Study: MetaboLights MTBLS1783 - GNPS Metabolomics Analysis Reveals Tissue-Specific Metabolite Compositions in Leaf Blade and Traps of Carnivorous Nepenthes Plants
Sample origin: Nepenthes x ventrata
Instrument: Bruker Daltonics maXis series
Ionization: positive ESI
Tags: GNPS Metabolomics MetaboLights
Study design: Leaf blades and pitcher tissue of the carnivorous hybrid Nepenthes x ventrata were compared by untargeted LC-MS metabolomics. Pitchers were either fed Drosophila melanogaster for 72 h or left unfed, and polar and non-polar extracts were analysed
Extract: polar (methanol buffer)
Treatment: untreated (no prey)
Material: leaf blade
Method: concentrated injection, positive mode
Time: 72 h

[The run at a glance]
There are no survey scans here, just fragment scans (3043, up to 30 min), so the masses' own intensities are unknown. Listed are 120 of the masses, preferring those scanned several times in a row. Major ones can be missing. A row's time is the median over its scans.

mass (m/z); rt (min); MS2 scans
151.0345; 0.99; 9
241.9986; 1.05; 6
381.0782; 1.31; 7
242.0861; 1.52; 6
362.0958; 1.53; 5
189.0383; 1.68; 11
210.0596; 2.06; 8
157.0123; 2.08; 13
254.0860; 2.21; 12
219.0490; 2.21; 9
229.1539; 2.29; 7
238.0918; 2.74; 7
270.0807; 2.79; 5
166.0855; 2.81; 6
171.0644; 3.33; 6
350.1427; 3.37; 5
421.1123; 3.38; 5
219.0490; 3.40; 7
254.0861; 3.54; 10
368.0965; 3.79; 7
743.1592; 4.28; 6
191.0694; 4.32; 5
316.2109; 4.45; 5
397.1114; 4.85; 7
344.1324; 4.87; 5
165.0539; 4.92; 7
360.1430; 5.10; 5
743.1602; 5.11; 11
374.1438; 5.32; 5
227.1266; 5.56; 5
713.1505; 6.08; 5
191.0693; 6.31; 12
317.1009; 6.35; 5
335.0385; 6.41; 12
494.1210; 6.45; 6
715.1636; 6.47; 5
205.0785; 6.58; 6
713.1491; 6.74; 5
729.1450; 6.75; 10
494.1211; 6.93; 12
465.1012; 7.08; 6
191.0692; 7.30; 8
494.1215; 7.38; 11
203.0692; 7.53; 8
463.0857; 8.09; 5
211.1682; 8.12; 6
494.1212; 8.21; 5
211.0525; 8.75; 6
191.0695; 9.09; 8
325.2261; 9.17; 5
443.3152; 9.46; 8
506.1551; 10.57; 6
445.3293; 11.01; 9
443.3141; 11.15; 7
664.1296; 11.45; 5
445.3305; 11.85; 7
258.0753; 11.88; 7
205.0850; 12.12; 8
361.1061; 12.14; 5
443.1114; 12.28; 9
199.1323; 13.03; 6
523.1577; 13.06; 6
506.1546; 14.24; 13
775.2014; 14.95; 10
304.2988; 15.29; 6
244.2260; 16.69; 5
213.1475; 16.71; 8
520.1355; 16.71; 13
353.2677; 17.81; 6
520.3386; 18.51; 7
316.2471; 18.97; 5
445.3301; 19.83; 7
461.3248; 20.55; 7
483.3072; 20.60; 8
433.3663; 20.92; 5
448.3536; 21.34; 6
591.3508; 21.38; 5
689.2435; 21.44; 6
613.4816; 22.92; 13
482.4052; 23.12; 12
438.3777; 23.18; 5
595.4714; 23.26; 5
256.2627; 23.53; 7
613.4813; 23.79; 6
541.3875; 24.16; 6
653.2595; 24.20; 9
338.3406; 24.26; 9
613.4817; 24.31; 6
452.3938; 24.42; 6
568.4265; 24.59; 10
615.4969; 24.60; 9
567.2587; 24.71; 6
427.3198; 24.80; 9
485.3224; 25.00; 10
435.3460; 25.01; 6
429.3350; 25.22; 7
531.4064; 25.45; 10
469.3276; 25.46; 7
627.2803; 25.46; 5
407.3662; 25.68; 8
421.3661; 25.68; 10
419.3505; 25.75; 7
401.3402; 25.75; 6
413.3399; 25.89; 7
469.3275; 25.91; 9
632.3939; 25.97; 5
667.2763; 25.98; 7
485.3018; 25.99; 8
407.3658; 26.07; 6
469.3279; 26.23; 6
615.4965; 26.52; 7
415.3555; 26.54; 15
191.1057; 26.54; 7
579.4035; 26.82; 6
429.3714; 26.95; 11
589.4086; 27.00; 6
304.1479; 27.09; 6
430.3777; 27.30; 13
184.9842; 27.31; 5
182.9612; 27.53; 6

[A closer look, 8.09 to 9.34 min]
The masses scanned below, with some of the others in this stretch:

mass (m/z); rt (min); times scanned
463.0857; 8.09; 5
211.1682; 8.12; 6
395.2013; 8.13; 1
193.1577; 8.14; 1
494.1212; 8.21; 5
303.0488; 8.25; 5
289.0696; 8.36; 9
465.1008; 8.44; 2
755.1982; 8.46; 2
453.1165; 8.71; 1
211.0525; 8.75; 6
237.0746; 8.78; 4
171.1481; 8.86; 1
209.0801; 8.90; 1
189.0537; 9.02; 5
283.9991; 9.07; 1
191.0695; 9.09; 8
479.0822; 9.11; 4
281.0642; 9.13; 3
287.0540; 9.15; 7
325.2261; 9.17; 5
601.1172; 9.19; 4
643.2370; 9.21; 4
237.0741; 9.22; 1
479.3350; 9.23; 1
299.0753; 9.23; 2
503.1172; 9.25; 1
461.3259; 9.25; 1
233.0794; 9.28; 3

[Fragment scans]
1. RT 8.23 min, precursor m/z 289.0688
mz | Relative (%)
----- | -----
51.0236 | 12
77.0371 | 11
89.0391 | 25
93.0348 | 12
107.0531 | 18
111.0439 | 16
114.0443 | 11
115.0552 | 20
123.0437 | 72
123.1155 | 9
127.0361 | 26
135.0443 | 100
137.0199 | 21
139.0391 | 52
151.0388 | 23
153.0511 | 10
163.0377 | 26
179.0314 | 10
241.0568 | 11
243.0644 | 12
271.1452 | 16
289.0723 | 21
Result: Composition C15H13O6+; not identified further. A better scan would help confirm this. Confidence 0.97.
Peak formulas, by exact mass:
- 51.0236 C4H3+
- 89.0391 C7H5+
- 111.0439 C6H7O2+
- 123.0437 C7H7O2+
- 135.0443 C8H7O2+
- 139.0391 C7H7O3+
- 151.0388 C8H7O3+
- 163.0377 C9H7O3+
- 243.0644 C14H11O4+
- 289.0723 precursor

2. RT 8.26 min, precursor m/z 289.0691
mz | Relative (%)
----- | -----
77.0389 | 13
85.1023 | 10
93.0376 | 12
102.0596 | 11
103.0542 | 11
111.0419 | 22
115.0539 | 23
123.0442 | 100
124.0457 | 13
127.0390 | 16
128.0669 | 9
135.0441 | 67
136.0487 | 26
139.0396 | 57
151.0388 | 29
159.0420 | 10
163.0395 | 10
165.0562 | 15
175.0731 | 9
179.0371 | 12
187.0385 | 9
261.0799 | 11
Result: Composition C15H13O6+; not identified further. A better scan would help confirm this. Confidence 0.97.
Peak formulas, by exact mass:
- 77.0389 C6H5+
- 103.0542 C8H7+
- 115.0539 C9H7+
- 123.0442 C7H7O2+
- 127.0390 C6H7O3+
- 135.0441 C8H7O2+
- 151.0388 C8H7O3+
- 187.0385 C11H7O3+

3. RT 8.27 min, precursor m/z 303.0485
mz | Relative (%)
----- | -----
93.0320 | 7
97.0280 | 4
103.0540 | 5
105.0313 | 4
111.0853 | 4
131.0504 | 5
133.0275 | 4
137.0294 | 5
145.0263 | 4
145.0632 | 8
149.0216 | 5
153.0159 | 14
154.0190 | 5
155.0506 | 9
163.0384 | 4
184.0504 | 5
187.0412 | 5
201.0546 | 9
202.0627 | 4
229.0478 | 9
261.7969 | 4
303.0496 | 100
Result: Composition C15H11O7+; not identified further.

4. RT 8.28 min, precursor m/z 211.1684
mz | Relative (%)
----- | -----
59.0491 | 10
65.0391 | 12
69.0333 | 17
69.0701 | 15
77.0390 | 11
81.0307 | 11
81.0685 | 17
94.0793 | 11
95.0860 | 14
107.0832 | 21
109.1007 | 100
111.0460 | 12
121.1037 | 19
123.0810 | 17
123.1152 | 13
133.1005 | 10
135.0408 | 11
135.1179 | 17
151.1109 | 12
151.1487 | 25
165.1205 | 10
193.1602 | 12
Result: Composition C13H23O2+; not identified further.

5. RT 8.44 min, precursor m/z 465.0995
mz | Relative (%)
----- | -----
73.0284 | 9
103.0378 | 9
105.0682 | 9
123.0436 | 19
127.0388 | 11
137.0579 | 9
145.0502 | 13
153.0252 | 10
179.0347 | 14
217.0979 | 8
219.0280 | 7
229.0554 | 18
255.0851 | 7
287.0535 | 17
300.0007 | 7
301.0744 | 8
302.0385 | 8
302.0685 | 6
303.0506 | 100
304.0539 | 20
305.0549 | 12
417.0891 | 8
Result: Composition C21H21O12+; not identified further.

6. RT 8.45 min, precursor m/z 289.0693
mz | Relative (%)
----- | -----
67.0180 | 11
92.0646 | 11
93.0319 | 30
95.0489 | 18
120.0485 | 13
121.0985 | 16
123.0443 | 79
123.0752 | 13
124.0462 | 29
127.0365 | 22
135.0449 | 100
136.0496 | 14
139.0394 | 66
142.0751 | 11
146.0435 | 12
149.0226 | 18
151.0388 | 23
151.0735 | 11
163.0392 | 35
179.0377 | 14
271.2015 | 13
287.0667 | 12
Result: Composition C15H13O6+; not identified further.

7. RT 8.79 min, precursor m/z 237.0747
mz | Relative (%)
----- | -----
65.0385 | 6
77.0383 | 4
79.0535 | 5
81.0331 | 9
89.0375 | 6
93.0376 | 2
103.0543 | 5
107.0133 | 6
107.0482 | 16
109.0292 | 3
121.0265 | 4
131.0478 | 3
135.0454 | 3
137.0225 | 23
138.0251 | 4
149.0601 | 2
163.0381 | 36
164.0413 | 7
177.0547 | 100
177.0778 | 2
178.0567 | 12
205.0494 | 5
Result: C12H13O5+; most likely C12H12O5 as [M+H]+. No structure assigned. Confidence 0.97.
Peak formulas, by exact mass:
- 65.0385 C5H5+
- 77.0383 C6H5+
- 79.0535 C6H7+
- 81.0331 C5H5O+
- 89.0375 C7H5+
- 103.0543 C8H7+
- 107.0482 C7H7O+
- 137.0225 C7H5O3+
- 163.0381 C9H7O3+
- 177.0547 C10H9O3+
- 205.0494 C11H9O4+

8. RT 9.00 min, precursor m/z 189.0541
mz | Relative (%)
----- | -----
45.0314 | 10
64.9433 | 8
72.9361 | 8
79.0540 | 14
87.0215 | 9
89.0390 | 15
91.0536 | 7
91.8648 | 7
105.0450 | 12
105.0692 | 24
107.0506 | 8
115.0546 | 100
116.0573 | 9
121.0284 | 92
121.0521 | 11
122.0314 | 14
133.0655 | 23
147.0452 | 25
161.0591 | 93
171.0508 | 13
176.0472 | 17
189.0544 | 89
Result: [M+H]+ of C11H8O3; a weak lead is Plumbagin, CC1=CC(=O)c2c(O)cccc2C1=O or something close to it. A better scan would help confirm this. Confidence 0.50.
Candidates for C11H8O3 [M+H]+, with the chance of each:
- Plumbagin, CC1=CC(=O)c2c(O)cccc2C1=O (30%)
- Isoplumbagin, CC1=CC(=O)c2cccc(O)c2C1=O (6%)
- other (64%)
Peak formulas, by exact mass:
- 89.0390 C7H5+
- 91.0536 C7H7+
- 105.0692 C8H9+
- 115.0546 C9H7+
- 121.0284 C7H5O2+
- 161.0591 C10H9O2+
- 189.0544 precursor

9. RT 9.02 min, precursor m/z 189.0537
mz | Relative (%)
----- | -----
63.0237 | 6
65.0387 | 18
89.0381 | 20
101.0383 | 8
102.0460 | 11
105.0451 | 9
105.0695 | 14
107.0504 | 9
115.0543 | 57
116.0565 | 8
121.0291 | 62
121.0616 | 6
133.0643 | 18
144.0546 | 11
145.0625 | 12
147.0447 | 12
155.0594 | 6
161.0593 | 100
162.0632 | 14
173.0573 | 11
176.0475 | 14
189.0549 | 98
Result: Tentatively Plumbagin, CC1=CC(=O)c2c(O)cccc2C1=O (C11H8O3, [M+H]+). Confidence 0.55. Likely class: Naphthalenes. A better scan would help confirm this.
Candidates for C11H8O3 [M+H]+, with the chance of each:
- Plumbagin, CC1=CC(=O)c2c(O)cccc2C1=O (55%)
- Isoplumbagin, CC1=CC(=O)c2cccc(O)c2C1=O (6%)
- other (39%)
Peak formulas, by exact mass:
- 65.0387 C5H5+
- 89.0381 C7H5+
- 101.0383 C8H5+
- 102.0460 C8H6+•
- 105.0695 C8H9+
- 115.0543 C9H7+
- 133.0643 C9H9O+
- 161.0593 C10H9O2+
- 189.0549 precursor

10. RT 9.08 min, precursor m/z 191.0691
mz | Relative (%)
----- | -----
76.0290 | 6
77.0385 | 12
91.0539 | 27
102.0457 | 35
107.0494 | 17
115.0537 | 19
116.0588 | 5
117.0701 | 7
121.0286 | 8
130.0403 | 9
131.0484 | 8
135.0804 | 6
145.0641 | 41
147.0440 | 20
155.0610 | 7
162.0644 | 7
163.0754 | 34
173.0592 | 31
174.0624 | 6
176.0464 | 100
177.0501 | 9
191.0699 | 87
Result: Composition C11H11O3+; not identified further. Confidence 1.00.
Peak formulas, by exact mass:
- 77.0385 C6H5+
- 91.0539 C7H7+
- 102.0457 C8H6+•
- 107.0494 C7H7O+
- 115.0537 C9H7+
- 117.0701 C9H9+
- 121.0286 C7H5O2+
- 131.0484 C9H7O+
- 135.0804 C9H11O+
- 145.0641 C10H9O+
- 147.0440 C9H7O2+
- 163.0754 C10H11O2+
- 173.0592 C11H9O2+
- 176.0464 C10H8O3+•
- 191.0699 precursor

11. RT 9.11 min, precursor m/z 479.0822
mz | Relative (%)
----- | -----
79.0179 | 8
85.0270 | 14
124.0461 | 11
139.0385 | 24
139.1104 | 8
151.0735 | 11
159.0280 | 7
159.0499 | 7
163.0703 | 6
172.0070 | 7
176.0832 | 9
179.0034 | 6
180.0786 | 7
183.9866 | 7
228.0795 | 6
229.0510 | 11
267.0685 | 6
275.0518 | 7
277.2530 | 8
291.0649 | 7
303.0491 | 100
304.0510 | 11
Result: Ion formula probably C21H19O13+. A better scan would help confirm this. Confidence 0.66.
Candidates for C21H18O13 [M+H]+, with the chance of each:
- Quercetin-3-O-glucuronide, O=C(O)C1OC(Oc2c(-c3ccc(O)c(O)c3)oc3cc(O)cc(O)c3c2=O)C(O)C(O)C1O (21%)
- other (79%)
Peak formulas, by exact mass:
- 79.0179 C5H3O+
- 139.0385 C7H7O3+
- 159.0280 C6H7O5+
- 291.0649 C18H11O4+
- 303.0491 C15H11O7+

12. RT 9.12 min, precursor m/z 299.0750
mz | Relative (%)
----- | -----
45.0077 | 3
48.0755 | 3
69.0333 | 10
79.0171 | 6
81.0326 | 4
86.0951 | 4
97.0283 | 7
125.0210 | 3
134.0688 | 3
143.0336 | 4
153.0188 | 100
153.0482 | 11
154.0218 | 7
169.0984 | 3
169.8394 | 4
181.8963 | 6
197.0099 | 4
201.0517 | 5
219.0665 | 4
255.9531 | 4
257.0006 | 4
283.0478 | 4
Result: Ion formula probably C13H15O8+. A better scan would help confirm this.

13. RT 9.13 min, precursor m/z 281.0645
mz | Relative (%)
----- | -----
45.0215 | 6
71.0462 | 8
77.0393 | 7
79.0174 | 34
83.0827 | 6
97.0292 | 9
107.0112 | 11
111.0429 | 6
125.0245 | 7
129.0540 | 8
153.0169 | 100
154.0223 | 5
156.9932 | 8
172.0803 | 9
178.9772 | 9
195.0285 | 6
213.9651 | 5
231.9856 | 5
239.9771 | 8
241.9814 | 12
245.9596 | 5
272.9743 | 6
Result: C13H13O7+; most likely C13H12O7 as [M+H]+. No structure assigned. Confidence 0.80. Likely class: Benzene and substituted derivatives.
Peak formulas, by exact mass:
- 79.0174 C5H3O+
- 111.0429 C6H7O2+
- 129.0540 C6H9O3+
- 153.0169 C7H5O4+
- 195.0285 C9H7O5+

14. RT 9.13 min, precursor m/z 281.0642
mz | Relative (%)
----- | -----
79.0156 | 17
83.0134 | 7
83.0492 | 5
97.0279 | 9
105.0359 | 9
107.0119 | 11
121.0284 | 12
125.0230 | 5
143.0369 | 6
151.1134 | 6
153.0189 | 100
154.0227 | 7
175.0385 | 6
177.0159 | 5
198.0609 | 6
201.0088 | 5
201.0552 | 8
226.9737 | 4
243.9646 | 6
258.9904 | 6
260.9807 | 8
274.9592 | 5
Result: C13H13O7+; most likely C13H12O7 as [M+H]+. No structure assigned.

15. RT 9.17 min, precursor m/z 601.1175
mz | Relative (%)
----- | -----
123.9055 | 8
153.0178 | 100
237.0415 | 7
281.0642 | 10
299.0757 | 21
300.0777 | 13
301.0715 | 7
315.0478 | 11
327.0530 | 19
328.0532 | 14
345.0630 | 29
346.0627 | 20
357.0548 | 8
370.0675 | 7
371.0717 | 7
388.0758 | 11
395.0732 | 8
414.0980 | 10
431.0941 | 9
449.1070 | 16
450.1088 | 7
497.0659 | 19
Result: Composition C28H25O15+; not identified further. A better scan would help confirm this. Confidence 0.96.
Peak formulas, by exact mass:
- 153.0178 C7H5O4+
- 281.0642 C13H13O7+
- 299.0757 C13H15O8+
- 300.0777 C20H12O3+•
- 315.0478 C16H11O7+
- 327.0530 C10H15O12+
- 388.0758 C19H16O9+•
- 395.0732 C21H15O8+
- 431.0941 C21H19O10+
- 449.1070 C21H21O11+

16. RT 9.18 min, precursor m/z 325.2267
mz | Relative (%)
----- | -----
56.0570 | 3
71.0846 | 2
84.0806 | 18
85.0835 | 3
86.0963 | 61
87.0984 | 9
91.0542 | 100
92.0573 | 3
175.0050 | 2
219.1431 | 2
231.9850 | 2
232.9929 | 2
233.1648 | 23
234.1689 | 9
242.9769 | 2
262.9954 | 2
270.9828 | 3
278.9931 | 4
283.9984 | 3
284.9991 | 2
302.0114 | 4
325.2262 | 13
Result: Composition C21H29N2O+; not identified further. A better scan would help confirm this. Confidence 0.98.
Peak formulas, by exact mass:
- 84.0806 C5H10N+
- 86.0963 C5H12N+
- 91.0542 C7H7+
- 233.1648 C14H21N2O+
- 325.2262 precursor

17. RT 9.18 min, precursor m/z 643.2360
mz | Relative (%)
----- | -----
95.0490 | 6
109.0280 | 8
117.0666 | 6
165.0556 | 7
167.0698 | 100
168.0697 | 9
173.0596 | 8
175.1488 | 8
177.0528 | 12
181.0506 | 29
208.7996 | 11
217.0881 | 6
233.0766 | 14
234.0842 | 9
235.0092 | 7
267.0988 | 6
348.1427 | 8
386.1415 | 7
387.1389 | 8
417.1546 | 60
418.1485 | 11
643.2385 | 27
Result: C33H39O13+; most likely C33H38O13 as [M+H]+. No structure assigned. A better scan would help confirm this. Confidence 0.76.
Peak formulas, by exact mass:
- 95.0490 C6H7O+
- 109.0280 C6H5O2+
- 167.0698 C9H11O3+
- 173.0596 C11H9O2+
- 417.1546 C22H25O8+
- 643.2385 precursor

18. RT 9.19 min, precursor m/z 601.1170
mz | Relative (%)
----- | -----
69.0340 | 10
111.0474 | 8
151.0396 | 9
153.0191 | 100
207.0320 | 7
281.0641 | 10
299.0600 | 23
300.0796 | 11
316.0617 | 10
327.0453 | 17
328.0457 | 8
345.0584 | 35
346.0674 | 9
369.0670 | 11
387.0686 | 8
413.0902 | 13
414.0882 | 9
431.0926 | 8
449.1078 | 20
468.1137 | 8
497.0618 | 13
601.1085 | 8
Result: Composition C28H25O15+; not identified further.

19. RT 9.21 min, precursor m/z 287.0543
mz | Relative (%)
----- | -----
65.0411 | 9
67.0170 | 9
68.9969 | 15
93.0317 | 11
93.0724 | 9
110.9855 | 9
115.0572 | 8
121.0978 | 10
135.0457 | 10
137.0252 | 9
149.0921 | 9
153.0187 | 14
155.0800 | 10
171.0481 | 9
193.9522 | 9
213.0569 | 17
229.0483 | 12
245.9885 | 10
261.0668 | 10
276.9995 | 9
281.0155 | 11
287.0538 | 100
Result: Ion formula probably C15H11O6+.

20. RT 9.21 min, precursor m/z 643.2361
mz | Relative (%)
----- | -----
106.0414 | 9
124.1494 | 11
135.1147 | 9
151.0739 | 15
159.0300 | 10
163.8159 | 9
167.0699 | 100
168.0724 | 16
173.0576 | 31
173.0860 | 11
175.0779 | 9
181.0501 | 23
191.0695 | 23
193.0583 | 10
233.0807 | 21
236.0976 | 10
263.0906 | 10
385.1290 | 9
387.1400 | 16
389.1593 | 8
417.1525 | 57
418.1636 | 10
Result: C33H39O13+; most likely C33H38O13 as [M+H]+. No structure assigned. A better scan would help confirm this. Confidence 0.76.
Peak formulas, by exact mass:
- 151.0739 C9H11O2+
- 167.0699 C9H11O3+
- 191.0695 C11H11O3+
- 233.0807 C13H13O4+
- 263.0906 C14H15O5+
- 389.1593 C21H25O7+
- 417.1525 C22H25O8+

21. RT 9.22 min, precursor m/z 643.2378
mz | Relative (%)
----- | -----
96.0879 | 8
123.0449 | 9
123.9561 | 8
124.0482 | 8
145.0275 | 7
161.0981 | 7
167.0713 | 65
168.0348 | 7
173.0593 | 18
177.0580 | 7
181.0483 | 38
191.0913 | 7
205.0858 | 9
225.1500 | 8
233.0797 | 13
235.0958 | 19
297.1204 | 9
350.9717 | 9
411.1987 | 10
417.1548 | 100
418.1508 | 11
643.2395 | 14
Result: C33H39O13+; most likely C33H38O13 as [M+H]+. No structure assigned. A better scan would help confirm this. Confidence 0.71.
Peak formulas, by exact mass:
- 145.0275 C9H5O2+
- 173.0593 C11H9O2+
- 181.0483 C9H9O4+
- 191.0913 C8H15O5+
- 205.0858 C12H13O3+
- 233.0797 C13H13O4+
- 235.0958 C13H15O4+
- 411.1987 C21H31O8+
- 417.1548 C22H25O8+
- 643.2395 precursor

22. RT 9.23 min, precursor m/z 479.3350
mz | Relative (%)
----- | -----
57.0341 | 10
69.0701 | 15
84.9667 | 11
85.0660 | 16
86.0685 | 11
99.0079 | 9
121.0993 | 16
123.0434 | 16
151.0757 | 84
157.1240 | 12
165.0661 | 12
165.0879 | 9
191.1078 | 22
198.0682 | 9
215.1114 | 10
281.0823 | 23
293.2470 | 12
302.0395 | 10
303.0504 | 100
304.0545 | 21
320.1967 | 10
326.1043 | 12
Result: Ion formula probably C28H47O6+. Some main peaks are unassigned, so the spectrum may be mixed.

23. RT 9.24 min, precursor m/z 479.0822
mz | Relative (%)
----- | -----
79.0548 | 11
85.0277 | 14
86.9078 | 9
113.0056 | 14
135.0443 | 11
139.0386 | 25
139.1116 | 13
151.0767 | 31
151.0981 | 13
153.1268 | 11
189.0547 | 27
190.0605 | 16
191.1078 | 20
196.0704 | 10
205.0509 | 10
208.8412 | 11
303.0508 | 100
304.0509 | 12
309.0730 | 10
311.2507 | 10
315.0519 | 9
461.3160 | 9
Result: Ion formula probably C21H19O13+. A better scan would help confirm this.

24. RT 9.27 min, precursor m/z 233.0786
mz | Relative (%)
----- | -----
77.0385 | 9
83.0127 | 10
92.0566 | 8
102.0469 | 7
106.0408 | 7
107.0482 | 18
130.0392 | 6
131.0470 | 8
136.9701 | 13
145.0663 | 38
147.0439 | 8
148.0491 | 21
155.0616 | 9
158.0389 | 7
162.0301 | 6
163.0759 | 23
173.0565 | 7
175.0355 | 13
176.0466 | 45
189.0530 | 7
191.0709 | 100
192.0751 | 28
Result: Composition C13H13O4+; not identified further. A better scan would help confirm this.

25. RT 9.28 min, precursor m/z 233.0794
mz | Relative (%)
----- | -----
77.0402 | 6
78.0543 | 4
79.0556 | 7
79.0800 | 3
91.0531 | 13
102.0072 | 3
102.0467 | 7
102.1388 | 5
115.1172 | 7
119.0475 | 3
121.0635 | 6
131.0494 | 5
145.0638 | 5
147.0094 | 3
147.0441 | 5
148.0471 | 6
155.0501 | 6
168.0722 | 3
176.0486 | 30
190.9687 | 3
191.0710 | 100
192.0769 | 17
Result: Composition C13H13O4+; not identified further. A better scan would help confirm this.

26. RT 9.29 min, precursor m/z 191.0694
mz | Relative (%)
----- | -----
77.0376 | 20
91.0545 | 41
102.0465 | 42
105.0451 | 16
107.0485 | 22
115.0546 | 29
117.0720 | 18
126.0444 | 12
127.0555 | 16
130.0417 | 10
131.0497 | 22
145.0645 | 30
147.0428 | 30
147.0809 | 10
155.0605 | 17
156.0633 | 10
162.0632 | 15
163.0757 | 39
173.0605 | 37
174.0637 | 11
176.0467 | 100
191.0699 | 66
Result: C11H11O3+; most likely C11H10O3 as [M+H]+. No structure assigned. A better scan would help confirm this. Confidence 0.81.
Peak formulas, by exact mass:
- 77.0376 C6H5+
- 91.0545 C7H7+
- 102.0465 C8H6+•
- 107.0485 C7H7O+
- 115.0546 C9H7+
- 130.0417 C9H6O+•
- 145.0645 C10H9O+
- 147.0428 C9H7O2+
- 163.0757 C10H11O2+
- 176.0467 C10H8O3+•
- 191.0699 precursor

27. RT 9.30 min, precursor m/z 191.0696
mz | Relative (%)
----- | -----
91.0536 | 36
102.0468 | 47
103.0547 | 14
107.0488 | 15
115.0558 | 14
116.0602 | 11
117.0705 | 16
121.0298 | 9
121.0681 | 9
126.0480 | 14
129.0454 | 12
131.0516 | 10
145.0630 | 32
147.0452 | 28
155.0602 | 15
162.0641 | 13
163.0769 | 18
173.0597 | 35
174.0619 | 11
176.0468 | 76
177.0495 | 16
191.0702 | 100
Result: Composition C11H11O3+; not identified further. A better scan would help confirm this.

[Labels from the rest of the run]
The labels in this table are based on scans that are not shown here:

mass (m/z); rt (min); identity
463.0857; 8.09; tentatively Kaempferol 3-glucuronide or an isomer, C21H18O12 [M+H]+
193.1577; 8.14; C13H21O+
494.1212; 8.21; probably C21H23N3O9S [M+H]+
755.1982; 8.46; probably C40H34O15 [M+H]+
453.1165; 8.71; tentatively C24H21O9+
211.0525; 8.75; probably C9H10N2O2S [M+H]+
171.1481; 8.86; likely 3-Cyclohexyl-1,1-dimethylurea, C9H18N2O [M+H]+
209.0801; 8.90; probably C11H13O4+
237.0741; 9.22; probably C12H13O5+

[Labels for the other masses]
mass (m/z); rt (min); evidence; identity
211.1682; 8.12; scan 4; probably C13H23O2+
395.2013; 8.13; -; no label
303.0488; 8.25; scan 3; probably C15H11O7+
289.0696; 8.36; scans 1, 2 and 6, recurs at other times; probably C15H13O6+ (perhaps background, or a peak's tail)
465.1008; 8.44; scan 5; probably C21H21O12+
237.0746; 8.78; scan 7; probably C12H12O5 [M+H]+
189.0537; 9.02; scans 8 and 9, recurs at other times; tentatively Plumbagin or an isomer, C11H8O3 [M+H]+ (perhaps background, or a peak's tail)
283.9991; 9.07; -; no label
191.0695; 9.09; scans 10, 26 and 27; probably C11H10O3 [M+H]+
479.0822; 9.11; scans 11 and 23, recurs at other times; tentatively C21H19O13+ (perhaps background, or a peak's tail)
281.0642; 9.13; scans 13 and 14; probably C13H12O7 [M+H]+
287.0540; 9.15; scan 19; tentatively C15H11O6+
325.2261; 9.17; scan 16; probably C21H29N2O+
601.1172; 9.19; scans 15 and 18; probably C28H25O15+
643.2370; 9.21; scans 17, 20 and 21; probably C33H38O13 [M+H]+
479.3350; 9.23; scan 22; tentatively C28H47O6+ (the spectrum may be mixed)
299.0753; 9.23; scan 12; tentatively C13H15O8+
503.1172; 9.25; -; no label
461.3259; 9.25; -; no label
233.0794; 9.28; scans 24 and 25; probably C13H13O4+